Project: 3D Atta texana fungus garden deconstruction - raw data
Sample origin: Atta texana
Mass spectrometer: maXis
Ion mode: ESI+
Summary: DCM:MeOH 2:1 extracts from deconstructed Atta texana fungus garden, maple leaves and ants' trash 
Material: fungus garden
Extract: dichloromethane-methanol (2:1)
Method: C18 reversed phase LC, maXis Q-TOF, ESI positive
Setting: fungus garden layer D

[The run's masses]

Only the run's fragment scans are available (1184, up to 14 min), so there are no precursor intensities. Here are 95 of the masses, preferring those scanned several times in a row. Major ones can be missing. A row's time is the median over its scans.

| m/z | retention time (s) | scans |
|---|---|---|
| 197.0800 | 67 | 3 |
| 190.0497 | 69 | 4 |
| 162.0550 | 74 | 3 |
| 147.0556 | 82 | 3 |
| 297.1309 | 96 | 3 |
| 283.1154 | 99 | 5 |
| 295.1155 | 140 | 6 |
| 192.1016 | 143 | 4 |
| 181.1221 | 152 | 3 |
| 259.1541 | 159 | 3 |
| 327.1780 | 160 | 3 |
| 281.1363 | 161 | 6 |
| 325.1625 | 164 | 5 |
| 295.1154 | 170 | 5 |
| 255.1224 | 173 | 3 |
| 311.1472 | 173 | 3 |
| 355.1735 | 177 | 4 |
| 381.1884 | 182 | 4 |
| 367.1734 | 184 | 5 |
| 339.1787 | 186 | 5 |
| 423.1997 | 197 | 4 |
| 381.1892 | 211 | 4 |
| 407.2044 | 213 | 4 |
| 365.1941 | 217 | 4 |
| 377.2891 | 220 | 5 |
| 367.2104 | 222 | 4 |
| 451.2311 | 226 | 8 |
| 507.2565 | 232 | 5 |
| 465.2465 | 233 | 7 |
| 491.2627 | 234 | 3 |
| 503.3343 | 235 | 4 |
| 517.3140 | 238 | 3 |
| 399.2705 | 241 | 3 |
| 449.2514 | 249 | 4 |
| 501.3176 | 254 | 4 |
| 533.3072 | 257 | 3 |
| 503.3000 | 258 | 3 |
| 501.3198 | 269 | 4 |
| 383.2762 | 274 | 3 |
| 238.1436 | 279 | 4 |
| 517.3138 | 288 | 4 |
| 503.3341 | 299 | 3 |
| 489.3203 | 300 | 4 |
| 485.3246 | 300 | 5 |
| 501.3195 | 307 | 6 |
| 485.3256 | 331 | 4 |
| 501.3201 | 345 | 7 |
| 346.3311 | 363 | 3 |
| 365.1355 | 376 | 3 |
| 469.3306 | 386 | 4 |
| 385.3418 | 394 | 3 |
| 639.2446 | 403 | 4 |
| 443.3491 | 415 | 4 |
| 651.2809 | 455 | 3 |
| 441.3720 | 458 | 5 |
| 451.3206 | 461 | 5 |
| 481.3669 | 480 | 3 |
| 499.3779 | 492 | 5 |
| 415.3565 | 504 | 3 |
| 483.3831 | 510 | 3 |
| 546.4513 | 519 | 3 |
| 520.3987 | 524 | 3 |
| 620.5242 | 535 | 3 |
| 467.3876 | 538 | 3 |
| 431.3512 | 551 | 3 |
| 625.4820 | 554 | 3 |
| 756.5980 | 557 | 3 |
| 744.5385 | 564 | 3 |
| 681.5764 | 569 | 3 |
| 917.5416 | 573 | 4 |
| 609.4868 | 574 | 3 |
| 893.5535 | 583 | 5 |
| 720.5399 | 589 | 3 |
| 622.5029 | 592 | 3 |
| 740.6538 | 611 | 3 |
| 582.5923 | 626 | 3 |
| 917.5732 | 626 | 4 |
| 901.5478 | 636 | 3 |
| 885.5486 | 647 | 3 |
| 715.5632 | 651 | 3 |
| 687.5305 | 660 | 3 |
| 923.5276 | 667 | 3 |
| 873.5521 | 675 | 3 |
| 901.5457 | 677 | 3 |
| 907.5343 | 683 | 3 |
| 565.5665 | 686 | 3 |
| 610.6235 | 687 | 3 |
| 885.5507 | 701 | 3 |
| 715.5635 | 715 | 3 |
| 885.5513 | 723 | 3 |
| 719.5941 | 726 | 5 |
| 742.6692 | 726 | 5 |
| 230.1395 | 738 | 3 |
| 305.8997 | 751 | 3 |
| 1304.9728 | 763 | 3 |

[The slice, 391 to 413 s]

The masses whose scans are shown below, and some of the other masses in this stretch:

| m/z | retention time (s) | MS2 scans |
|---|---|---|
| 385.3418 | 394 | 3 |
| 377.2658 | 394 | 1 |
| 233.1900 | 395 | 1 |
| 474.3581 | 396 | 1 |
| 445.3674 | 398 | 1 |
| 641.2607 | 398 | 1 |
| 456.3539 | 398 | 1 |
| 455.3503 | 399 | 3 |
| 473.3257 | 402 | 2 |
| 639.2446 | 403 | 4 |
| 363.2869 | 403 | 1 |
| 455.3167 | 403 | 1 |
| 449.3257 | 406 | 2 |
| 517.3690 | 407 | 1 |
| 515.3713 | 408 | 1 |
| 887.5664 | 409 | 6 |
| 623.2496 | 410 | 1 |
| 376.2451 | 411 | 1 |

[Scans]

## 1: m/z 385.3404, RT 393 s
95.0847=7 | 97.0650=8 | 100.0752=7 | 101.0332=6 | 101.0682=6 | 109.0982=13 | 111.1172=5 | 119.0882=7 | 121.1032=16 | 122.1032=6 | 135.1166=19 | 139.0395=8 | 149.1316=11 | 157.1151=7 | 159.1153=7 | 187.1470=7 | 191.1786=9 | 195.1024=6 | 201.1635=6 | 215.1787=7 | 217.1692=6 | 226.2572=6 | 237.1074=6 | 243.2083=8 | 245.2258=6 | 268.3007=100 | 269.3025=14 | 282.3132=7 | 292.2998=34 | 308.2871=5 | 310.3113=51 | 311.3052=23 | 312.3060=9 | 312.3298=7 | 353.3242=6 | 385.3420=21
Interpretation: Best ion formula, uncertain: C22H45N2O3+. This scan alone may not settle the call.
Annotated peaks:
- 385.3420 = precursor
- 311.3052 = C19H39N2O+ (loss of C3H6O2)
- 310.3113 = C20H40NO+ (loss of C2H5NO2)
- 292.2998 = C20H38N+ (loss of C2H7NO3)
- 268.3007 = C18H38N+
- 201.1635 = C15H21+
- 195.1024 = C11H15O3+
- 191.1786 = C14H23+
- 149.1316 = C11H17+
- 139.0395 = C7H7O3+
- 135.1166 = C10H15+
- 111.1172 = C8H15+
- 100.0752 = C5H10NO+
- 97.0650 = C6H9O+
- 95.0847 = C7H11+

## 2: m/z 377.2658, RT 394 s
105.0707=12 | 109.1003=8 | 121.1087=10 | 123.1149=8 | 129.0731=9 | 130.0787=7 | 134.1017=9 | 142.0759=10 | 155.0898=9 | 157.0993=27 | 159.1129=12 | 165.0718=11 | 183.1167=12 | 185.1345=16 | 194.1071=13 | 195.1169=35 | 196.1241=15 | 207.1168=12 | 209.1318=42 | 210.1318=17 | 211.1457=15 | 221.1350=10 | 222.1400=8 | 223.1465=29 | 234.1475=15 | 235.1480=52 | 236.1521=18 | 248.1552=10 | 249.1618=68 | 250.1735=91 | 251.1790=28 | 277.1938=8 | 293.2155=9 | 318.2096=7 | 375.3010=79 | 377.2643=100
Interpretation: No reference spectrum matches. No formula scored well. Low-mass fragments fit 159.1129 C7H15N2O2+, 109.1003 C8H13+.

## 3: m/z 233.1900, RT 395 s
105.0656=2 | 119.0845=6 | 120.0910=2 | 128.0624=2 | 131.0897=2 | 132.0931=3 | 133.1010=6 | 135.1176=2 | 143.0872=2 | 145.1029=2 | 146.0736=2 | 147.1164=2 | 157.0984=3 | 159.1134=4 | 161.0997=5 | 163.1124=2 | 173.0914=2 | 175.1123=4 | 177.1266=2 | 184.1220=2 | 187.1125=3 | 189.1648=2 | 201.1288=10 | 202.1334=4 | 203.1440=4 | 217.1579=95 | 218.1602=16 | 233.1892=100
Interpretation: C16H25O+; most likely C16H24O as [M+H]+. No structure assigned. This scan alone may not settle the call.
Annotated peaks:
- 233.1892 = precursor
- 217.1579 = C15H21O+ (loss of CH4)
- 175.1123 = C12H15O+ (loss of C4H10)
- 119.0845 = C9H11+

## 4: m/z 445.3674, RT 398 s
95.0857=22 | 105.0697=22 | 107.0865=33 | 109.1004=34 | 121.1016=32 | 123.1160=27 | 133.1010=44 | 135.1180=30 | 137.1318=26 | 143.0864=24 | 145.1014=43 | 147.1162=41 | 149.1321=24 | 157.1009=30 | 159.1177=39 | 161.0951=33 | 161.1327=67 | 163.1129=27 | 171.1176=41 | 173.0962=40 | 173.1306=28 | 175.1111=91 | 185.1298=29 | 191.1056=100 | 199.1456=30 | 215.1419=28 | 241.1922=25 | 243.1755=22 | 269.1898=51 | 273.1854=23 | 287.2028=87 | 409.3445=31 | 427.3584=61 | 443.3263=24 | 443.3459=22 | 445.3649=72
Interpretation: C29H49O3+; most likely C29H48O3 as [M+H]+. No structure assigned.
Annotated peaks:
- 445.3649 = precursor
- 427.3584 = C29H47O2+ (loss of H2O)
- 409.3445 = C29H45O+ (loss of 2 H2O)
- 273.1854 = C18H25O2+
- 215.1419 = C15H19O+
- 191.1056 = C12H15O2+
- 175.1111 = C12H15O+
- 173.0962 = C12H13O+
- 171.1176 = C13H15+
- 161.1327 = C12H17+
- 161.0951 = C11H13O+
- 157.1009 = C12H13+
- 149.1321 = C11H17+
- 147.1162 = C11H15+
- 145.1014 = C11H13+
- 143.0864 = C11H11+
- 137.1318 = C10H17+
- 123.1160 = C9H15+
- 109.1004 = C8H13+
- 105.0697 = C8H9+
- 95.0857 = C7H11+

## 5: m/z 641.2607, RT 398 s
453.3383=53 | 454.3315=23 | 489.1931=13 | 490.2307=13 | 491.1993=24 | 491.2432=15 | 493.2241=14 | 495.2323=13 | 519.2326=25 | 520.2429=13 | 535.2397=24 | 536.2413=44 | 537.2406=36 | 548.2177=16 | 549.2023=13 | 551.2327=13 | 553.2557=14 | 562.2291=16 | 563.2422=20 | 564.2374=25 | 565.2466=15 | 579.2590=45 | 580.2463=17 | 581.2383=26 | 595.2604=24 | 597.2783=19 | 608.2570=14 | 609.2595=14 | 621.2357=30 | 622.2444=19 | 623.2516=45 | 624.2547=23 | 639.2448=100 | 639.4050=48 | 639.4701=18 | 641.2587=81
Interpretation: Best ion formula, uncertain: C35H37N4O8+.

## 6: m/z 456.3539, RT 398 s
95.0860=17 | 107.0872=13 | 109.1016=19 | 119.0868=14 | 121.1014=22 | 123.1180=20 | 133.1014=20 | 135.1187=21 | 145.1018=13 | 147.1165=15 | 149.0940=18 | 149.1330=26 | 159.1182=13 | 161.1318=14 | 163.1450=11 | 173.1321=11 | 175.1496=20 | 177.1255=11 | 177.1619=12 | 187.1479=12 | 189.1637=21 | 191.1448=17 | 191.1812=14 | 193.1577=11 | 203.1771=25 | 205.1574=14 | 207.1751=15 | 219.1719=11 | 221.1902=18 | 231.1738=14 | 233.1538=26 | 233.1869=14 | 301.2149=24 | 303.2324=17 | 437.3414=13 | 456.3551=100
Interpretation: C30H47O3+; most likely C30H46O3 as [M+H]+. No structure assigned. The selected precursor is its M+1 isotope peak.

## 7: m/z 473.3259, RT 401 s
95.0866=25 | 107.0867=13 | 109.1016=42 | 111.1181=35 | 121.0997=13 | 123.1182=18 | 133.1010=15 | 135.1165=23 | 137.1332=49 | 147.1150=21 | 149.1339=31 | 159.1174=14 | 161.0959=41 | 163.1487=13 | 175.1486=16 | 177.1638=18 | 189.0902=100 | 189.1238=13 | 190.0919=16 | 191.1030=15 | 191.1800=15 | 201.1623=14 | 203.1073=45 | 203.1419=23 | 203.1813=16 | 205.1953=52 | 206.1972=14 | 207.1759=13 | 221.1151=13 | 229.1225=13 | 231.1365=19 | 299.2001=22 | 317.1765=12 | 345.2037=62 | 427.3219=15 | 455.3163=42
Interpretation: Best ion formula, uncertain: C29H45O5+.
Annotated peaks:
- 455.3163 = C29H43O4+ (loss of H2O)
- 427.3219 = C28H43O3+ (loss of CH2O2)
- 299.2001 = C20H27O2+
- 229.1225 = C15H17O2+
- 205.1953 = C15H25+
- 203.1419 = C14H19O+
- 203.1073 = C13H15O2+
- 191.1800 = C14H23+
- 189.0902 = C12H13O2+
- 177.1638 = C13H21+
- 175.1486 = C13H19+
- 163.1487 = C12H19+
- 161.0959 = C11H13O+
- 159.1174 = C12H15+
- 137.1332 = C10H17+
- 135.1165 = C10H15+
- 109.1016 = C8H13+

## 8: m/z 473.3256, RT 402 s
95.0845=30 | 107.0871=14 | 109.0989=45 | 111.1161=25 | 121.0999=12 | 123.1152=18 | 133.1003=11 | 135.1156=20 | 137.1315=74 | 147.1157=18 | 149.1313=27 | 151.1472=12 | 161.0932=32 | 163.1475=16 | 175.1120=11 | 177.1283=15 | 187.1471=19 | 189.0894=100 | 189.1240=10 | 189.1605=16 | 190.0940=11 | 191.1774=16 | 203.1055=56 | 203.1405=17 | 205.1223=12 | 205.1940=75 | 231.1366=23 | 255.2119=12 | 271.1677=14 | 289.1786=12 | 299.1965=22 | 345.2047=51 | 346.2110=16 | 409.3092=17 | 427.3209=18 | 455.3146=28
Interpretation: Ion formula C29H45O5+; adduct and structure open. This scan alone may not settle the call.
Annotated peaks:
- 455.3146 = C29H43O4+ (loss of H2O)
- 427.3209 = C28H43O3+ (loss of CH2O2)
- 409.3092 = C28H41O2+ (loss of CH2O2 + H2O)
- 345.2047 = C21H29O4+
- 289.1786 = C18H25O3+
- 271.1677 = C18H23O2+
- 231.1366 = C15H19O2+
- 205.1940 = C15H25+
- 205.1223 = C13H17O2+
- 203.1055 = C13H15O2+
- 187.1471 = C14H19+
- 175.1120 = C12H15O+
- 163.1475 = C12H19+
- 151.1472 = C11H19+
- 137.1315 = C10H17+
- 111.1161 = C8H15+
- 95.0845 = C7H11+

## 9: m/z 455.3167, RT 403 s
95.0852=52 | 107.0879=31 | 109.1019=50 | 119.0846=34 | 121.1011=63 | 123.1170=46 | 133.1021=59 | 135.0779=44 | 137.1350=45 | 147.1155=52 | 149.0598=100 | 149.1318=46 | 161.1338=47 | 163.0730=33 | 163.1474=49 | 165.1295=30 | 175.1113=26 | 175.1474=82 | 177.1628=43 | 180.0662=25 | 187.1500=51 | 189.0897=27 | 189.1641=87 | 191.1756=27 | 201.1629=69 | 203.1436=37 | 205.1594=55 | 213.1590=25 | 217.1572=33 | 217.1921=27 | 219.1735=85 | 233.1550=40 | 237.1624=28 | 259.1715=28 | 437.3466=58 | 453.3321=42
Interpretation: Best ion formula, uncertain: C29H43O4+. This scan alone may not settle the call.
Annotated peaks:
- 237.1624 = C18H21+
- 219.1735 = C15H23O+
- 205.1594 = C14H21O+
- 203.1436 = C14H19O+
- 201.1629 = C15H21+
- 189.1641 = C14H21+
- 177.1628 = C13H21+
- 175.1474 = C13H19+
- 175.1113 = C12H15O+
- 163.1474 = C12H19+
- 149.1318 = C11H17+
- 149.0598 = C9H9O2+
- 123.1170 = C9H15+
- 119.0846 = C9H11+
- 109.1019 = C8H13+
- 95.0852 = C7H11+

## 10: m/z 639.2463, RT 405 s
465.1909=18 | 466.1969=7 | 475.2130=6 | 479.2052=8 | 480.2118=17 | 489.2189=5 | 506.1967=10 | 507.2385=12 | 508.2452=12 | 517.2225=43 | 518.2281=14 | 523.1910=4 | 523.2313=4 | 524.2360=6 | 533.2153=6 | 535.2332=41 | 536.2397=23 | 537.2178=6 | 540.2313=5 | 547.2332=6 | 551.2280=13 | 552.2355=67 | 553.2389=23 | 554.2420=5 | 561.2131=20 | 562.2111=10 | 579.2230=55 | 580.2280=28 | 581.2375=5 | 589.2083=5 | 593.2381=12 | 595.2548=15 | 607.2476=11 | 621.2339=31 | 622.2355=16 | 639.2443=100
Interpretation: C35H35N4O8+; most likely C35H34N4O8 as [M+H]+. No structure assigned.
Annotated peaks:
- 639.2443 = precursor
- 621.2339 = C35H33N4O7+ (loss of H2O)
- 595.2548 = C34H35N4O6+ (loss of CO2)
- 593.2381 = C34H33N4O6+ (loss of CH2O2)
- 589.2083 = C34H29N4O6+
- 581.2375 = C33H33N4O6+ (loss of C2H2O2)
- 579.2230 = C33H31N4O6+ (loss of C2H4O2)
- 562.2111 = C34H30N2O6+•
- 561.2131 = C33H29N4O5+ (loss of C2H6O3)
- 551.2280 = C32H31N4O5+ (loss of C3H4O3)
- 508.2452 = C33H34NO4+
- 506.1967 = C32H28NO5+
- 489.2189 = C32H29N2O3+
- 480.2118 = C26H30N3O6+

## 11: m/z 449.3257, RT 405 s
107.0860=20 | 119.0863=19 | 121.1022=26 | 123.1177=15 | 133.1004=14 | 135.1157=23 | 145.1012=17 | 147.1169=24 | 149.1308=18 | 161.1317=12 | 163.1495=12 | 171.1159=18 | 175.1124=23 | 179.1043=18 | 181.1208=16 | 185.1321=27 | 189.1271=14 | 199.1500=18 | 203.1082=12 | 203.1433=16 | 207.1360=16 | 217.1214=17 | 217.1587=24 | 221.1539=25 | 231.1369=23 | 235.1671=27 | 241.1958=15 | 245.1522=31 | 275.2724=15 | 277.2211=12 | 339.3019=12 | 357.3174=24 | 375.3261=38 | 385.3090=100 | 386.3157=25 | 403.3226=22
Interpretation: Best ion formula, uncertain: C27H45O5+.
Annotated peaks:
- 386.3157 = C26H42O2+•
- 385.3090 = C26H41O2+ (loss of CH2O2 + H2O)
- 375.3261 = C25H43O2+ (loss of C2H2O3)
- 275.2724 = C20H35+
- 245.1522 = C16H21O2+
- 241.1958 = C18H25+
- 231.1369 = C15H19O2+
- 221.1539 = C14H21O2+
- 217.1587 = C15H21O+
- 217.1214 = C14H17O2+
- 203.1433 = C14H19O+
- 189.1271 = C13H17O+
- 185.1321 = C14H17+
- 175.1124 = C12H15O+
- 171.1159 = C13H15+
- 161.1317 = C12H17+
- 147.1169 = C11H15+
- 145.1012 = C11H13+
- 123.1177 = C9H15+
- 119.0863 = C9H11+
- 107.0860 = C8H11+

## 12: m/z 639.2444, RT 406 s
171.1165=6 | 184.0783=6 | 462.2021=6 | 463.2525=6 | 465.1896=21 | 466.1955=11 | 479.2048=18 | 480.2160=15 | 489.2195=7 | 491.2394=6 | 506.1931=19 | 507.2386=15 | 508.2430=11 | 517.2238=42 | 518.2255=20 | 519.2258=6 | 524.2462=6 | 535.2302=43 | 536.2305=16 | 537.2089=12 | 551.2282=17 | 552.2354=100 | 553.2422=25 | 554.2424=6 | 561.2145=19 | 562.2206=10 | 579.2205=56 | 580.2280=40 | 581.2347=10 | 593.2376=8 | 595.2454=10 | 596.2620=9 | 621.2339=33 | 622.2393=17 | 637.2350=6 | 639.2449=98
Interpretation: C35H35N4O8+; most likely C35H34N4O8 as [M+H]+. No structure assigned.
Annotated peaks:
- 639.2449 = precursor
- 622.2393 = C35H34N4O7+•
- 621.2339 = C35H33N4O7+ (loss of H2O)
- 593.2376 = C34H33N4O6+ (loss of CH2O2)
- 579.2205 = C33H31N4O6+ (loss of C2H4O2)
- 561.2145 = C33H29N4O5+ (loss of C2H6O3)
- 553.2422 = C32H33N4O5+ (loss of C3H2O3)
- 551.2282 = C32H31N4O5+ (loss of C3H4O3)
- 537.2089 = C28H31N3O8+•
- 536.2305 = C33H32N2O5+•
- 480.2160 = C31H30NO4+
- 479.2048 = C28H31O7+
- 466.1955 = C25H28N3O6+
- 462.2021 = C26H28N3O5+
- 171.1165 = C13H15+

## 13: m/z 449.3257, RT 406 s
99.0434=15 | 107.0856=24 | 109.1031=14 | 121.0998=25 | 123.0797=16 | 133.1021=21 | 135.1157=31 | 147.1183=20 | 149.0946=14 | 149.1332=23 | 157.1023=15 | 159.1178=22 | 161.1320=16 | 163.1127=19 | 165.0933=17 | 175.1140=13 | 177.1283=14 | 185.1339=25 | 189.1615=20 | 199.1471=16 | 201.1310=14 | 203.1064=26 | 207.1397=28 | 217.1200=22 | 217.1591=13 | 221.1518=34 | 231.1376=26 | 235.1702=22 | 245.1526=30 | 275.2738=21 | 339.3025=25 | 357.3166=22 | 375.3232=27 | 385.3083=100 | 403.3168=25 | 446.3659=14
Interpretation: Best ion formula, uncertain: C27H45O5+. This scan alone may not settle the call.

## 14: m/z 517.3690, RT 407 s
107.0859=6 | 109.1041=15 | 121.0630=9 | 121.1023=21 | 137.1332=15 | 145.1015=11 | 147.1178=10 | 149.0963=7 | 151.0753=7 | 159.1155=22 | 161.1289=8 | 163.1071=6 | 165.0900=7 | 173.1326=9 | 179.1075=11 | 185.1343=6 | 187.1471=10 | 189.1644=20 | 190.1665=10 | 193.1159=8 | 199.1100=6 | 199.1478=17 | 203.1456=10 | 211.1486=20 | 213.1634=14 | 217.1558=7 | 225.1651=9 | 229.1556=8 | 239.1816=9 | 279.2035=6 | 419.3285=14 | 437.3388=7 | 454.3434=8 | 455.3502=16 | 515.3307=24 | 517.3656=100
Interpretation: Best ion formula, uncertain: C32H51O5+. The selected precursor is its M+2 isotope peak.

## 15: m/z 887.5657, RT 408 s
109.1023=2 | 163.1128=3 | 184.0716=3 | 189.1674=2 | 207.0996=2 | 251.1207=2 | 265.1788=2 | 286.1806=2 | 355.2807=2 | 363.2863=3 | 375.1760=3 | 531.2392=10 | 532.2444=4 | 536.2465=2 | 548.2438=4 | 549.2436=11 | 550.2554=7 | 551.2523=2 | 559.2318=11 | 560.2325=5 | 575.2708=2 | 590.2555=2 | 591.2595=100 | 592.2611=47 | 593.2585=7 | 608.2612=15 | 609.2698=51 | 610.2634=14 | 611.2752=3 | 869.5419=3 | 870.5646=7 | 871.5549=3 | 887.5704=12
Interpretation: Best ion formula, uncertain: C52H80NaO10+. This ion alone may not settle the call.

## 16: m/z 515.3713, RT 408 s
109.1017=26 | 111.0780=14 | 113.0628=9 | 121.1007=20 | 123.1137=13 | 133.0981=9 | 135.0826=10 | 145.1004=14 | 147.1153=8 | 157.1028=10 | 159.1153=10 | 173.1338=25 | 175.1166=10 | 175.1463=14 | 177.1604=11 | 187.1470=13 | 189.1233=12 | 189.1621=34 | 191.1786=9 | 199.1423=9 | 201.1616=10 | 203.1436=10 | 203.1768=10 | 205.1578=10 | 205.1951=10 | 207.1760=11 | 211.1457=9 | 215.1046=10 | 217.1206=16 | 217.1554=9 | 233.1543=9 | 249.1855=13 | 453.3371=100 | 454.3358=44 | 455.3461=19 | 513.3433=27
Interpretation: Best ion formula, uncertain: C32H51O5+.

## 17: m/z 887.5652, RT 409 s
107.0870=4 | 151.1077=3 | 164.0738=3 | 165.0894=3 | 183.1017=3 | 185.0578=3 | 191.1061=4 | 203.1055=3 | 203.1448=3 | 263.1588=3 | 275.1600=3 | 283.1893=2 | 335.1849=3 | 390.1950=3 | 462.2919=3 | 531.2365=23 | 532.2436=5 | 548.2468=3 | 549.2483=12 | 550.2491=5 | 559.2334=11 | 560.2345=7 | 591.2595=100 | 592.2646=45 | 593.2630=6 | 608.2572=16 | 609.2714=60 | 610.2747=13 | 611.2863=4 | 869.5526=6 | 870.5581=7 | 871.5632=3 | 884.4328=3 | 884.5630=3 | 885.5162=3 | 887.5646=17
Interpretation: Best ion formula, uncertain: C52H80NaO10+. This ion alone may not settle the call.

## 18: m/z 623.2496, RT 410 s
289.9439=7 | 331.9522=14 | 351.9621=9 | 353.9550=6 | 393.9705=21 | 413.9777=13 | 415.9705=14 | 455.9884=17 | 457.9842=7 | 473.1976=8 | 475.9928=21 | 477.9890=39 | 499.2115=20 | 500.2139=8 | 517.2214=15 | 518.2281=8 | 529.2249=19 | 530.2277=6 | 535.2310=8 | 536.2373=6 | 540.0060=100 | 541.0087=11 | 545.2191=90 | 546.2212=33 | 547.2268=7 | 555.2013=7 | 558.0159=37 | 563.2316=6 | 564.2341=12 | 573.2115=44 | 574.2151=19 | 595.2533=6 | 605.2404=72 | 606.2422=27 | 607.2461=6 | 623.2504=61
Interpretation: C35H35N4O7+; most likely C35H34N4O7 as [M+H]+. No structure assigned.

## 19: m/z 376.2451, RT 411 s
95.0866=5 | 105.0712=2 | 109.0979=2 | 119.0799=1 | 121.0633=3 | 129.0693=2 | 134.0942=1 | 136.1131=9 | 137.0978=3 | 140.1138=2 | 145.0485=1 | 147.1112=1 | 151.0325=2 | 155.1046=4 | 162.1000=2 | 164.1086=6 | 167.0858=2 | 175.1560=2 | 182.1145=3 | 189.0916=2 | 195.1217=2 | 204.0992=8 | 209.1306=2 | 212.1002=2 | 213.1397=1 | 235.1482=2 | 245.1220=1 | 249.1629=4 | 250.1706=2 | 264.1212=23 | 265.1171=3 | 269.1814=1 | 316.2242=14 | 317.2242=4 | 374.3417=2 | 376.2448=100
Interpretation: Best ion formula, uncertain: C20H35NNaO4+.
Annotated peaks:
- 376.2448 = precursor
- 316.2242 = C18H31NNaO2+ (loss of C2H4O2)
- 264.1212 = C12H19NNaO4+
- 249.1629 = C19H21+
- 235.1482 = C18H19+
- 204.0992 = C10H15NNaO2+
- 189.0916 = C12H13O2+
- 182.1145 = C8H17NNaO2+
- 167.0858 = C13H11+
- 155.1046 = C7H16NaO2+
- 145.0485 = C6H9O4+
- 134.0942 = C7H13NNa+
- 129.0693 = C10H9+

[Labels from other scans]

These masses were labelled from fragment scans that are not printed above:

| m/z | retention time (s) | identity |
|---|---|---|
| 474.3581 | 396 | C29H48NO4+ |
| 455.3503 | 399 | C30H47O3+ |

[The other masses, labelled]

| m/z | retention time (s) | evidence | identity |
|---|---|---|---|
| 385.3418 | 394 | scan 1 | tentatively C22H45N2O3+ |
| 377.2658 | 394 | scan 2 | no label |
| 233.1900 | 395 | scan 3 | probably C16H24O [M+H]+ |
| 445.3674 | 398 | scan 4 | probably C29H48O3 [M+H]+ |
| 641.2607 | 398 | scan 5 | tentatively C35H37N4O8+ |
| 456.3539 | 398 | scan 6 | perhaps an isotope peak of C30H47O3+ |
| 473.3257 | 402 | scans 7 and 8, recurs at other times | tentatively C29H45O5+ (perhaps background, or a peak's tail) |
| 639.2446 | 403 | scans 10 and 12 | probably C35H34N4O8 [M+H]+ |
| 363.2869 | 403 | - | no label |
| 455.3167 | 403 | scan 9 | tentatively C29H43O4+ |
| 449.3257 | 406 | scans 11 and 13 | tentatively C27H45O5+ |
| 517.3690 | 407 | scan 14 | perhaps an isotope peak of C32H51O5+ |
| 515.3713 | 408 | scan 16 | tentatively C32H51O5+ |
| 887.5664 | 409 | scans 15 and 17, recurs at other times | tentatively C52H80NaO10+ (perhaps background, or a peak's tail) |
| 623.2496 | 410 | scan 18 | probably C35H34N4O7 [M+H]+ |
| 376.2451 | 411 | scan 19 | tentatively C20H35NNaO4+ |